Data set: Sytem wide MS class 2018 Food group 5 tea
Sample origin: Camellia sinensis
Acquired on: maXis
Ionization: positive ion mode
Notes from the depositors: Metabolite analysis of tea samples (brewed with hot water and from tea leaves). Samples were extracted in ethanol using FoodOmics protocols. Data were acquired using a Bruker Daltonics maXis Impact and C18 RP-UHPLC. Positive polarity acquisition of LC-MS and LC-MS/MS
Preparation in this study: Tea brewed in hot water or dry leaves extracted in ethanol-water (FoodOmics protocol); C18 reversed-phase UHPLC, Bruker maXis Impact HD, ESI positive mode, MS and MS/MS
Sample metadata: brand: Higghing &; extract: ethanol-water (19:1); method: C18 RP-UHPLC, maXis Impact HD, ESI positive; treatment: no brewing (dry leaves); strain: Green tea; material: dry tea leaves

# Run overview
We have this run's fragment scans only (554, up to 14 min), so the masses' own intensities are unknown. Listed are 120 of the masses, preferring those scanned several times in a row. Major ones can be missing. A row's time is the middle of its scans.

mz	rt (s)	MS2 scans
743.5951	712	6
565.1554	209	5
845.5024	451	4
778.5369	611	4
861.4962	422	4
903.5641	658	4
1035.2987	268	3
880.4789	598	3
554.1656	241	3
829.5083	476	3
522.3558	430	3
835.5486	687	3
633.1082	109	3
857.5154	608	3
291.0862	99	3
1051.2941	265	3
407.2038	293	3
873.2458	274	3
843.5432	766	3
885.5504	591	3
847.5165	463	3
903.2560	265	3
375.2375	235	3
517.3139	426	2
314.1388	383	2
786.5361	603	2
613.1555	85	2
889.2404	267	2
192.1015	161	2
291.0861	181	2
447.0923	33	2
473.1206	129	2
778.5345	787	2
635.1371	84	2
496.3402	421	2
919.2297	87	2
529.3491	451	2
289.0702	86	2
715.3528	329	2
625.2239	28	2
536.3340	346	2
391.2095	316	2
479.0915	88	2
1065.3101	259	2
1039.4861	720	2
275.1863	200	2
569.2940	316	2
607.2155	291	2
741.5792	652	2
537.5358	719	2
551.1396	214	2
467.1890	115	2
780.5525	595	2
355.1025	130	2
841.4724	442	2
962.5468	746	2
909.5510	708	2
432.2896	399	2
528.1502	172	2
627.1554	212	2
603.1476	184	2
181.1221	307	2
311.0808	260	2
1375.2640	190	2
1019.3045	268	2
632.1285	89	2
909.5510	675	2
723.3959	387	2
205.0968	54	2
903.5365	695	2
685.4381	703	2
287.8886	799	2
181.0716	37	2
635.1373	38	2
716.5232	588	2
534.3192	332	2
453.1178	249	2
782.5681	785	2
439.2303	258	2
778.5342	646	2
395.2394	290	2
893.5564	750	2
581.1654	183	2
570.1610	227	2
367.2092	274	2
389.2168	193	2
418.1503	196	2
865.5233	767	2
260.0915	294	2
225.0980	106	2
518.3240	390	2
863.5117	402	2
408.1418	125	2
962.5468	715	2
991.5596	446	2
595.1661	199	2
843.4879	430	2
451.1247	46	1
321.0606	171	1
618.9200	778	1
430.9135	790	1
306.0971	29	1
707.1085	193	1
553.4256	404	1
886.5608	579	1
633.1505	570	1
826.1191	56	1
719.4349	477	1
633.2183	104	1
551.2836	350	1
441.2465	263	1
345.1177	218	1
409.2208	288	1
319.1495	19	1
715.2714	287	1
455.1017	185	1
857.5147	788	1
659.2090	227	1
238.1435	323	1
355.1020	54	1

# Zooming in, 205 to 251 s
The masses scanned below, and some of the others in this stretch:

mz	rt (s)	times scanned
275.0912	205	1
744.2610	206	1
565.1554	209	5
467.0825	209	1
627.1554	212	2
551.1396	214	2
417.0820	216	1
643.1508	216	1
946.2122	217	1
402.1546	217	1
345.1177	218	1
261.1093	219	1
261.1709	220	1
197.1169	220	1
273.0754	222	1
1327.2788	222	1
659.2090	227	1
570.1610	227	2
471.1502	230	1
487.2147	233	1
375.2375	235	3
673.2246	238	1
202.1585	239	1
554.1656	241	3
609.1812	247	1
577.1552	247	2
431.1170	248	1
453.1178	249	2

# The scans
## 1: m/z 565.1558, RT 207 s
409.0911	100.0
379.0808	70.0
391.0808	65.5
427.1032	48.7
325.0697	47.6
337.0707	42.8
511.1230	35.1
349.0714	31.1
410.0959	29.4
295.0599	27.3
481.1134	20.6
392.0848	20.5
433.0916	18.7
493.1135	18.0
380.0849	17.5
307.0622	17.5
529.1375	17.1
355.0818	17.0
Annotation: Ion formula C26H29O14+; adduct and structure open.

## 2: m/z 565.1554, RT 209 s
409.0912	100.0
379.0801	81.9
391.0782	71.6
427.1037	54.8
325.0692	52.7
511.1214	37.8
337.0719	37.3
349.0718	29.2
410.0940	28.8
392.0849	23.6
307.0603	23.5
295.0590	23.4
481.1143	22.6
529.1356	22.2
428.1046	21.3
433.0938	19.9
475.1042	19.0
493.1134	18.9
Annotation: Ion formula C26H29O14+; adduct and structure open. A better scan would help confirm this.

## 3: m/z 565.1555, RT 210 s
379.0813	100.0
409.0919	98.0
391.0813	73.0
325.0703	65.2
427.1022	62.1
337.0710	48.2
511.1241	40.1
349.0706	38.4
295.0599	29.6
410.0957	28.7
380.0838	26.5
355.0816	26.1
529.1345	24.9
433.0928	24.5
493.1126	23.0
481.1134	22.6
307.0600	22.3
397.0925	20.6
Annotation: Ion formula C26H29O14+; adduct and structure open. Likely class: Flavonoids.
Peak assignments:
m/z 295.0599 C17H11O5+
m/z 307.0600 C18H11O5+
m/z 325.0703 C18H13O6+
m/z 337.0710 C19H13O6+
m/z 355.0816 C19H15O7+
m/z 397.0925 C21H17O8+
m/z 427.1022 C22H19O9+
m/z 433.0928 C24H17O8+
m/z 481.1134 C25H21O10+
m/z 493.1126 C26H21O10+
m/z 511.1241 C26H23O11+ loss of 3 H2O
m/z 529.1345 C26H25O12+ loss of 2 H2O

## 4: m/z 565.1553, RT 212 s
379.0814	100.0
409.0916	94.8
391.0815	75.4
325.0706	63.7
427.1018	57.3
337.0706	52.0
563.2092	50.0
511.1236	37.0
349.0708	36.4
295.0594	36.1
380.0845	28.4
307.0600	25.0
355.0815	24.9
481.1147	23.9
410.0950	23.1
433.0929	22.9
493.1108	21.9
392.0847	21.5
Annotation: Ion formula C26H29O14+; adduct and structure open.

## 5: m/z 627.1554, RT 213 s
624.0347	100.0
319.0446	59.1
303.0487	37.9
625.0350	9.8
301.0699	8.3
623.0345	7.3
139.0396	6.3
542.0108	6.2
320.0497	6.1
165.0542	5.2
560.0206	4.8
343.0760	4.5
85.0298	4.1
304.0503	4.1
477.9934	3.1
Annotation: Ion formula C27H31O17+; adduct and structure open. Some main peaks are unassigned, so the spectrum may be mixed.

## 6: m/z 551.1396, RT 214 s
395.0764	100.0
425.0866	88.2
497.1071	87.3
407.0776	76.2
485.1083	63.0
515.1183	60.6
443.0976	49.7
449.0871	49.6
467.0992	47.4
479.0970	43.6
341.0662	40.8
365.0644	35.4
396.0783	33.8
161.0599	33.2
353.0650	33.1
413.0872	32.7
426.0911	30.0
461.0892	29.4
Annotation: C25H27O14+; most likely C25H26O14 as [M+H]+. No structure assigned.
Structure candidates for C25H26O14 [M+H]+, most likely first:
6,8-Di-C-arabionopyranosylluteolin, O=c1cc(-c2ccc(O)c(O)c2)oc2c(C3OCC(O)C(O)C3O)c(O)c(C3OCC(O)C(O)C3O)c(O)c12, p=0.20
something else, p=0.80
Peak assignments:
m/z 161.0599 C10H9O2+
m/z 341.0662 C18H13O7+
m/z 353.0650 C19H13O7+
m/z 413.0872 C21H17O9+
m/z 425.0866 C22H17O9+
m/z 443.0976 C22H19O10+
m/z 449.0871 C24H17O9+
m/z 461.0892 C18H21O14+ loss of C7H6
m/z 479.0970 C25H19O10+
m/z 485.1083 C24H21O11+
m/z 497.1071 C25H21O11+ loss of 3 H2O
m/z 515.1183 C25H23O12+ loss of 2 H2O

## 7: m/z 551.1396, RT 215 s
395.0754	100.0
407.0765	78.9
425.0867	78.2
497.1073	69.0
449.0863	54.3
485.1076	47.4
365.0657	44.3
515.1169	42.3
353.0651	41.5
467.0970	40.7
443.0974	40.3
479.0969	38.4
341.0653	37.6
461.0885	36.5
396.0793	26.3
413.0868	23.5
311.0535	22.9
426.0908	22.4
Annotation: C25H27O14+; most likely C25H26O14 as [M+H]+. No structure assigned.
Structure candidates for C25H26O14 [M+H]+, most likely first:
6,8-Di-C-arabionopyranosylluteolin, O=c1cc(-c2ccc(O)c(O)c2)oc2c(C3OCC(O)C(O)C3O)c(O)c(C3OCC(O)C(O)C3O)c(O)c12, p=0.20
something else, p=0.80
Peak assignments:
m/z 311.0535 C17H11O6+
m/z 341.0653 C18H13O7+
m/z 353.0651 C19H13O7+
m/z 407.0765 C22H15O8+
m/z 413.0868 C21H17O9+
m/z 425.0867 C22H17O9+
m/z 443.0974 C22H19O10+
m/z 449.0863 C24H17O9+
m/z 467.0970 C24H19O10+
m/z 479.0969 C25H19O10+
m/z 485.1076 C24H21O11+
m/z 497.1073 C25H21O11+ loss of 3 H2O
m/z 515.1169 C25H23O12+ loss of 2 H2O

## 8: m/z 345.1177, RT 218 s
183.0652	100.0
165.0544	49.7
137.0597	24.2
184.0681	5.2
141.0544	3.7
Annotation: [M+H]+ of C15H20O9; a weak lead is Annphenone, COc1cc(OC2OC(CO)C(O)C(O)C2O)cc(O)c1C(C)=O or something close to it. Likely class: Organooxygen compounds.
Structure candidates for C15H20O9 [M+H]+, most likely first:
Annphenone, COc1cc(OC2OC(CO)C(O)C(O)C2O)cc(O)c1C(C)=O, p=0.16
pleoside, COc1cc(O)c(C(C)=O)c(OC2OC(CO)C(O)C(O)C2O)c1, p=0.10
something else, p=0.74
Peak assignments:
m/z 137.0597 C8H9O2+
m/z 165.0544 C9H9O3+
m/z 183.0652 C9H11O4+

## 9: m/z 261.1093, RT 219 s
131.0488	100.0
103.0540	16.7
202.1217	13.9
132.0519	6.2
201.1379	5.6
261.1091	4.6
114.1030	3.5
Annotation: Fragments with one fitting formula: 103.0540 C8H7+.

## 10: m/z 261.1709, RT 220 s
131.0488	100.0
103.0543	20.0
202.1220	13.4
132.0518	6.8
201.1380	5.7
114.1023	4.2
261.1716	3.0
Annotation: C14H21N4O+; most likely C14H20N4O as [M+H]+. No structure assigned. Likely class: Cinnamic acids and derivatives.
Structure candidates for C14H20N4O [M+H]+, most likely first:
N-[4-(diaminomethylideneamino)butyl]-3-phenylprop-2-enamide, N=C(N)NCCCCNC(=O)C=Cc1ccccc1 (in silico), p=0.23
something else, p=0.77
Peak assignments:
m/z 103.0543 C8H7+
m/z 114.1023 C5H12N3+
m/z 131.0488 C9H7O+
m/z 201.1380 C13H17N2+ loss of CH4N2O
m/z 202.1220 C13H16NO+ loss of CH5N3
m/z 261.1716 precursor

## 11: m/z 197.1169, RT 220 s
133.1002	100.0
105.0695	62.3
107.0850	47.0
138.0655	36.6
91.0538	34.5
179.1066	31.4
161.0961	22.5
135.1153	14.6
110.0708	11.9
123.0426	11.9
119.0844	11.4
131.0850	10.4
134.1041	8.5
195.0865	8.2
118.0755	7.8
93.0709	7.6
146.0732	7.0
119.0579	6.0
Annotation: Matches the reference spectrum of Loliolide. Formula C11H16O3, ion [M+H]+, structure CC1(C)CC(O)CC2(C)OC(=O)C=C12. Belongs to Benzofurans.
Peak assignments:
m/z 91.0538 C7H7+
m/z 105.0695 C8H9+ loss of C3H8O3
m/z 107.0850 C8H11+ loss of C3H6O3
m/z 119.0844 C9H11+ loss of C2H6O3
m/z 131.0850 C10H11+
m/z 133.1002 C10H13+ loss of CH2O2 + H2O
m/z 161.0961 C11H13O+ loss of 2 H2O
m/z 179.1066 C11H15O2+ loss of H2O

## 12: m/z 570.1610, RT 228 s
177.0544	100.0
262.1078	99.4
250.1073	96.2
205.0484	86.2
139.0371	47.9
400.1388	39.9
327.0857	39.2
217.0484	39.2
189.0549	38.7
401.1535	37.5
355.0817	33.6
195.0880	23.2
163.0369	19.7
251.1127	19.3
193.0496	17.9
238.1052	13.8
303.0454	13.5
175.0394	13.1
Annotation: Tentative: Purines V-VIII gallate (C28H27NO12, [M+H]+), CCN1C(=O)CCC1c1c(O)cc(O)c2c1OC(c1cc(O)c(O)c(O)c1)C(OC(=O)c1cc(O)c(O)c(O)c1)C2, or a close isomer.
Peak assignments:
m/z 175.0394 C10H7O3+
m/z 177.0544 C10H9O3+
m/z 189.0549 C11H9O3+
m/z 193.0496 C10H9O4+
m/z 205.0484 C11H9O4+
m/z 217.0484 C12H9O4+
m/z 250.1073 C13H16NO4+
m/z 262.1078 C14H16NO4+
m/z 327.0857 C18H15O6+
m/z 355.0817 C19H15O7+
m/z 400.1388 C21H22NO7+

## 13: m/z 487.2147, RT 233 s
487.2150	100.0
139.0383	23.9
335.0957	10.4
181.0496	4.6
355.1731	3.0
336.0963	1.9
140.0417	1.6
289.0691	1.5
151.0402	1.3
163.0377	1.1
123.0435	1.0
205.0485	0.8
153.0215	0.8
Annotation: C21H36NaO11+; most likely C21H36O11 as [M+Na]+. No structure assigned.
Peak assignments:
m/z 123.0435 C7H7O2+
m/z 139.0383 C7H7O3+
m/z 163.0377 C9H7O3+
m/z 181.0496 C9H9O4+
m/z 487.2150 precursor

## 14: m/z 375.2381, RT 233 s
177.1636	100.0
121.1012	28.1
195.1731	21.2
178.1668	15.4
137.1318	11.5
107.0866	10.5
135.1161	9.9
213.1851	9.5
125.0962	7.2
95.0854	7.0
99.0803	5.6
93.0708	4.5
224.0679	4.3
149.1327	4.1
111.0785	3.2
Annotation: [M+H]+ of C19H34O7; a weak lead is Tsangane L 3-glucoside, CC1=C(CCC(C)O)C(C)(C)CC(OC2OC(CO)C(O)C(O)C2O)C1 or something close to it. Likely class: Prenol lipids.
Structure candidates for C19H34O7 [M+H]+, most likely first:
Tsangane L 3-glucoside, CC1=C(CCC(C)O)C(C)(C)CC(OC2OC(CO)C(O)C(O)C2O)C1, p=0.34
CC1=C(CCC(C)OC2OC(CO)C(O)C(O)C2O)C(C)(C)CC(O)C1, p=0.12
something else, p=0.54
Peak assignments:
m/z 95.0854 C7H11+
m/z 99.0803 C6H11O+
m/z 121.1012 C9H13+
m/z 125.0962 C8H13O+
m/z 135.1161 C10H15+
m/z 137.1318 C10H17+
m/z 149.1327 C11H17+
m/z 177.1636 C13H21+
m/z 195.1731 C13H23O+
m/z 213.1851 C13H25O2+

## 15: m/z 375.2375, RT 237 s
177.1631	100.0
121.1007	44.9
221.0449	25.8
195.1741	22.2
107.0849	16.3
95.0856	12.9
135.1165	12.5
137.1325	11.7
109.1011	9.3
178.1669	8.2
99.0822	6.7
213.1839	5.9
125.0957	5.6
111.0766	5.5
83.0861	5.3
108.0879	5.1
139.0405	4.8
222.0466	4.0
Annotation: [M+H]+ of C19H34O7; a weak lead is Tsangane L 3-glucoside, CC1=C(CCC(C)O)C(C)(C)CC(OC2OC(CO)C(O)C(O)C2O)C1 or something close to it. Likely class: Prenol lipids.
Structure candidates for C19H34O7 [M+H]+, most likely first:
Tsangane L 3-glucoside, CC1=C(CCC(C)O)C(C)(C)CC(OC2OC(CO)C(O)C(O)C2O)C1, p=0.33
CC1=C(CCC(C)OC2OC(CO)C(O)C(O)C2O)C(C)(C)CC(O)C1, p=0.12
something else, p=0.55
Peak assignments:
m/z 83.0861 C6H11+
m/z 95.0856 C7H11+
m/z 107.0849 C8H11+
m/z 109.1011 C8H13+
m/z 121.1007 C9H13+
m/z 125.0957 C8H13O+
m/z 135.1165 C10H15+
m/z 137.1325 C10H17+
m/z 177.1631 C13H21+
m/z 195.1741 C13H23O+
m/z 213.1839 C13H25O2+

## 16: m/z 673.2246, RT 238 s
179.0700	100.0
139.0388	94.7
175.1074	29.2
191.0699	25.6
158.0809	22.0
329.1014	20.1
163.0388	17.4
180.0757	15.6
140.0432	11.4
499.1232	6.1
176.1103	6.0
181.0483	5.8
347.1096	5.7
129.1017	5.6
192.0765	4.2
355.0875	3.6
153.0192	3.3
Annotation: Fragments with one fitting formula: 158.0809 C7H12NO3+, 139.0388 C7H7O3+.

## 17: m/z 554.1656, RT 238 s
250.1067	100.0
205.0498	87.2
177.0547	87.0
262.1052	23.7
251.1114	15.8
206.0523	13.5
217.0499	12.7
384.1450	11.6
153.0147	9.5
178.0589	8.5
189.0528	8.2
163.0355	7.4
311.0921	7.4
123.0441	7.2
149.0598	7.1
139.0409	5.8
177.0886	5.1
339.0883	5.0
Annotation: Tentative: Purines I-IV gallate (C28H27NO11, [M+H]+), CCN1C(=O)CCC1c1c(O)cc(O)c2c1OC(c1ccc(O)c(O)c1)C(OC(=O)c1cc(O)c(O)c(O)c1)C2, or a close isomer.
Peak assignments:
m/z 123.0441 C7H7O2+
m/z 177.0547 C10H9O3+
m/z 205.0498 C11H9O4+
m/z 250.1067 C13H16NO4+
m/z 262.1052 C14H16NO4+
m/z 384.1450 C21H22NO6+

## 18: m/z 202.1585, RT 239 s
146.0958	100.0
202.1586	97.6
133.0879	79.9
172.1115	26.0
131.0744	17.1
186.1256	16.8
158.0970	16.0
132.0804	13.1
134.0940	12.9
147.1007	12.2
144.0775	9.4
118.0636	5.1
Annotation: C14H20N+; most likely C14H19N as [M+H]+. No structure assigned.
Peak assignments:
m/z 132.0804 C9H10N+ loss of C5H10
m/z 146.0958 C10H12N+ loss of C4H8
m/z 172.1115 C12H14N+ loss of C2H6
m/z 202.1586 precursor

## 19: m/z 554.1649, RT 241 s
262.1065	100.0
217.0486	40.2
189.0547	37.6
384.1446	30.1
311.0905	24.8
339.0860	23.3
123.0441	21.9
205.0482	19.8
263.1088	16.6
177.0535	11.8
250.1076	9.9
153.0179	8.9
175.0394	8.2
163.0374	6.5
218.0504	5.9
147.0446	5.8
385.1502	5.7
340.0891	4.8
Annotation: Tentatively Purines I-IV gallate, CCN1C(=O)CCC1c1c(O)cc(O)c2c1OC(c1ccc(O)c(O)c1)C(OC(=O)c1cc(O)c(O)c(O)c1)C2 (C28H27NO11, [M+H]+). Likely class: Flavonoids.
Structure candidates for C28H27NO11 [M+H]+, most likely first:
Purines I-IV gallate, CCN1C(=O)CCC1c1c(O)cc(O)c2c1OC(c1ccc(O)c(O)c1)C(OC(=O)c1cc(O)c(O)c(O)c1)C2, p=0.68
something else, p=0.32
Peak assignments:
m/z 123.0441 C7H7O2+
m/z 147.0446 C9H7O2+
m/z 153.0179 C7H5O4+
m/z 175.0394 C10H7O3+
m/z 177.0535 C10H9O3+
m/z 189.0547 C11H9O3+
m/z 205.0482 C11H9O4+
m/z 217.0486 C12H9O4+
m/z 250.1076 C13H16NO4+
m/z 262.1065 C14H16NO4+
m/z 311.0905 C18H15O5+
m/z 339.0860 C19H15O6+
m/z 384.1446 C21H22NO6+

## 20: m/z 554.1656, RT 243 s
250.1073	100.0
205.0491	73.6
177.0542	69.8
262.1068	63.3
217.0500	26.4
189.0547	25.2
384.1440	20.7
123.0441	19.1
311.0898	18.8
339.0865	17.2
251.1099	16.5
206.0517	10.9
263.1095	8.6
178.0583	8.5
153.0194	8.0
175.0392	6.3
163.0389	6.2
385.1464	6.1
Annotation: Formula C28H27NO11, ion [M+H]+. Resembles Purines I-IV gallate (CCN1C(=O)CCC1c1c(O)cc(O)c2c1OC(c1ccc(O)c(O)c1)C(OC(=O)c1cc(O)c(O)c(O)c1)C2) but not peak for peak; possibly an isomer.
Peak assignments:
m/z 123.0441 C7H7O2+
m/z 177.0542 C10H9O3+
m/z 189.0547 C11H9O3+
m/z 205.0491 C11H9O4+
m/z 250.1073 C13H16NO4+
m/z 262.1068 C14H16NO4+
m/z 384.1440 C21H22NO6+

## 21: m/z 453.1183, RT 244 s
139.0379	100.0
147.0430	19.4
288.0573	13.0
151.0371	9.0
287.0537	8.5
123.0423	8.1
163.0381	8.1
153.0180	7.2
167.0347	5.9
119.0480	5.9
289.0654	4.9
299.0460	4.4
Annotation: [M+H]+ of C24H20O9; a weak lead is Epigallocatechin 3-O-p-coumarate, O=C(C=Cc1ccc(O)cc1)OC1Cc2c(O)cc(O)cc2OC1c1cc(O)c(O)c(O)c1 or something close to it. Likely class: Flavonoids.
Structure candidates for C24H20O9 [M+H]+, most likely first:
Epigallocatechin 3-O-p-coumarate, O=C(C=Cc1ccc(O)cc1)OC1Cc2c(O)cc(O)cc2OC1c1cc(O)c(O)c(O)c1, p=0.38
something else, p=0.62
Peak assignments:
m/z 119.0480 C8H7O+
m/z 139.0379 C7H7O3+
m/z 147.0430 C9H7O2+
m/z 153.0180 C7H5O4+
m/z 163.0381 C9H7O3+
m/z 287.0537 C15H11O6+

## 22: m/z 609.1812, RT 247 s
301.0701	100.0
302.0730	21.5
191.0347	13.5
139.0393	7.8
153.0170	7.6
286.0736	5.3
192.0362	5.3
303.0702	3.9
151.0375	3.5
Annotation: Ion formula C28H33O15+; adduct and structure open. Likely class: Flavonoids.
Peak assignments:
m/z 139.0393 C7H7O3+
m/z 153.0170 C7H5O4+
m/z 301.0701 C16H13O6+

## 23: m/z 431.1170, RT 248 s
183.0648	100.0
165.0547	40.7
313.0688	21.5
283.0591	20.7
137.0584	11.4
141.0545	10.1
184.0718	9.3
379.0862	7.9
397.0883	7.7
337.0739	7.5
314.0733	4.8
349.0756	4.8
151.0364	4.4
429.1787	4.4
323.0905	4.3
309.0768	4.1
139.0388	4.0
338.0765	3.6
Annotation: C18H23O12+; most likely C18H22O12 as [M+H]+. No structure assigned.
Peak assignments:
m/z 137.0584 C8H9O2+
m/z 139.0388 C7H7O3+
m/z 141.0545 C7H9O3+
m/z 165.0547 C9H9O3+
m/z 183.0648 C9H11O4+
m/z 283.0591 C16H11O5+
m/z 313.0688 C17H13O6+
m/z 337.0739 C12H17O11+ loss of C6H6O
m/z 349.0756 C13H17O11+ loss of C5H6O
m/z 379.0862 C14H19O12+ loss of C4H4

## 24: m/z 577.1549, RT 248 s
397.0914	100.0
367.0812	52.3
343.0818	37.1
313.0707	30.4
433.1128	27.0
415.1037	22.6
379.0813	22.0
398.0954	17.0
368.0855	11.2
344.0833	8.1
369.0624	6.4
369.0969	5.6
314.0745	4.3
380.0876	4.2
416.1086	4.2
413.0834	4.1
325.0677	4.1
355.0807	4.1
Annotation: Ion formula C27H29O14+; adduct and structure open. Likely class: Flavonoids.
Peak assignments:
m/z 313.0707 C17H13O6+
m/z 343.0818 C18H15O7+
m/z 355.0807 C19H15O7+
m/z 367.0812 C20H15O7+
m/z 369.0969 C20H17O7+
m/z 379.0813 C21H15O7+
m/z 397.0914 C21H17O8+
m/z 413.0834 C21H17O9+
m/z 415.1037 C21H19O9+
m/z 433.1128 C21H21O10+

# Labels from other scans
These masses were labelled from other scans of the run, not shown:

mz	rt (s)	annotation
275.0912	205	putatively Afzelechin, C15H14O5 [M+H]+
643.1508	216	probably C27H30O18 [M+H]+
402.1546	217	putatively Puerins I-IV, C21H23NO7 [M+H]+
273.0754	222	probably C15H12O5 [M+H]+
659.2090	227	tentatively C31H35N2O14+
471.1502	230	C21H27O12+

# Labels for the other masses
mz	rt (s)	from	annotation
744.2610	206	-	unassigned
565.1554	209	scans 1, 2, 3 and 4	probably C26H29O14+
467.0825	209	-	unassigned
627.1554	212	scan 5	probably C27H31O17+ (the spectrum may be mixed)
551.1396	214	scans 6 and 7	probably C25H26O14 [M+H]+
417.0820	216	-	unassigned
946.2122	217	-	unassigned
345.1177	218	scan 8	tentatively Annphenone or an isomer, C15H20O9 [M+H]+
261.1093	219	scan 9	unassigned
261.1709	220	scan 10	probably C14H20N4O [M+H]+
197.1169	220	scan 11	putatively Loliolide, C11H16O3 [M+H]+
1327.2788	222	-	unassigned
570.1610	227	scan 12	tentatively Purines V-VIII gallate or an isomer, C28H27NO12 [M+H]+
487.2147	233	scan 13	probably C21H36O11 [M+Na]+
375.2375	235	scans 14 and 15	tentatively Tsangane L 3-glucoside or an isomer, C19H34O7 [M+H]+
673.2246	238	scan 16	unassigned
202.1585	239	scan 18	probably C14H19N [M+H]+
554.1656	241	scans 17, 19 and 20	tentatively Purines I-IV gallate or an isomer, C28H27NO11 [M+H]+
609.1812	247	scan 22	C28H33O15+
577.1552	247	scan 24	C27H29O14+
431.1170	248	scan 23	probably C18H22O12 [M+H]+
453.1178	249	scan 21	tentatively Epigallocatechin 3-O-p-coumarate or an isomer, C24H20O9 [M+H]+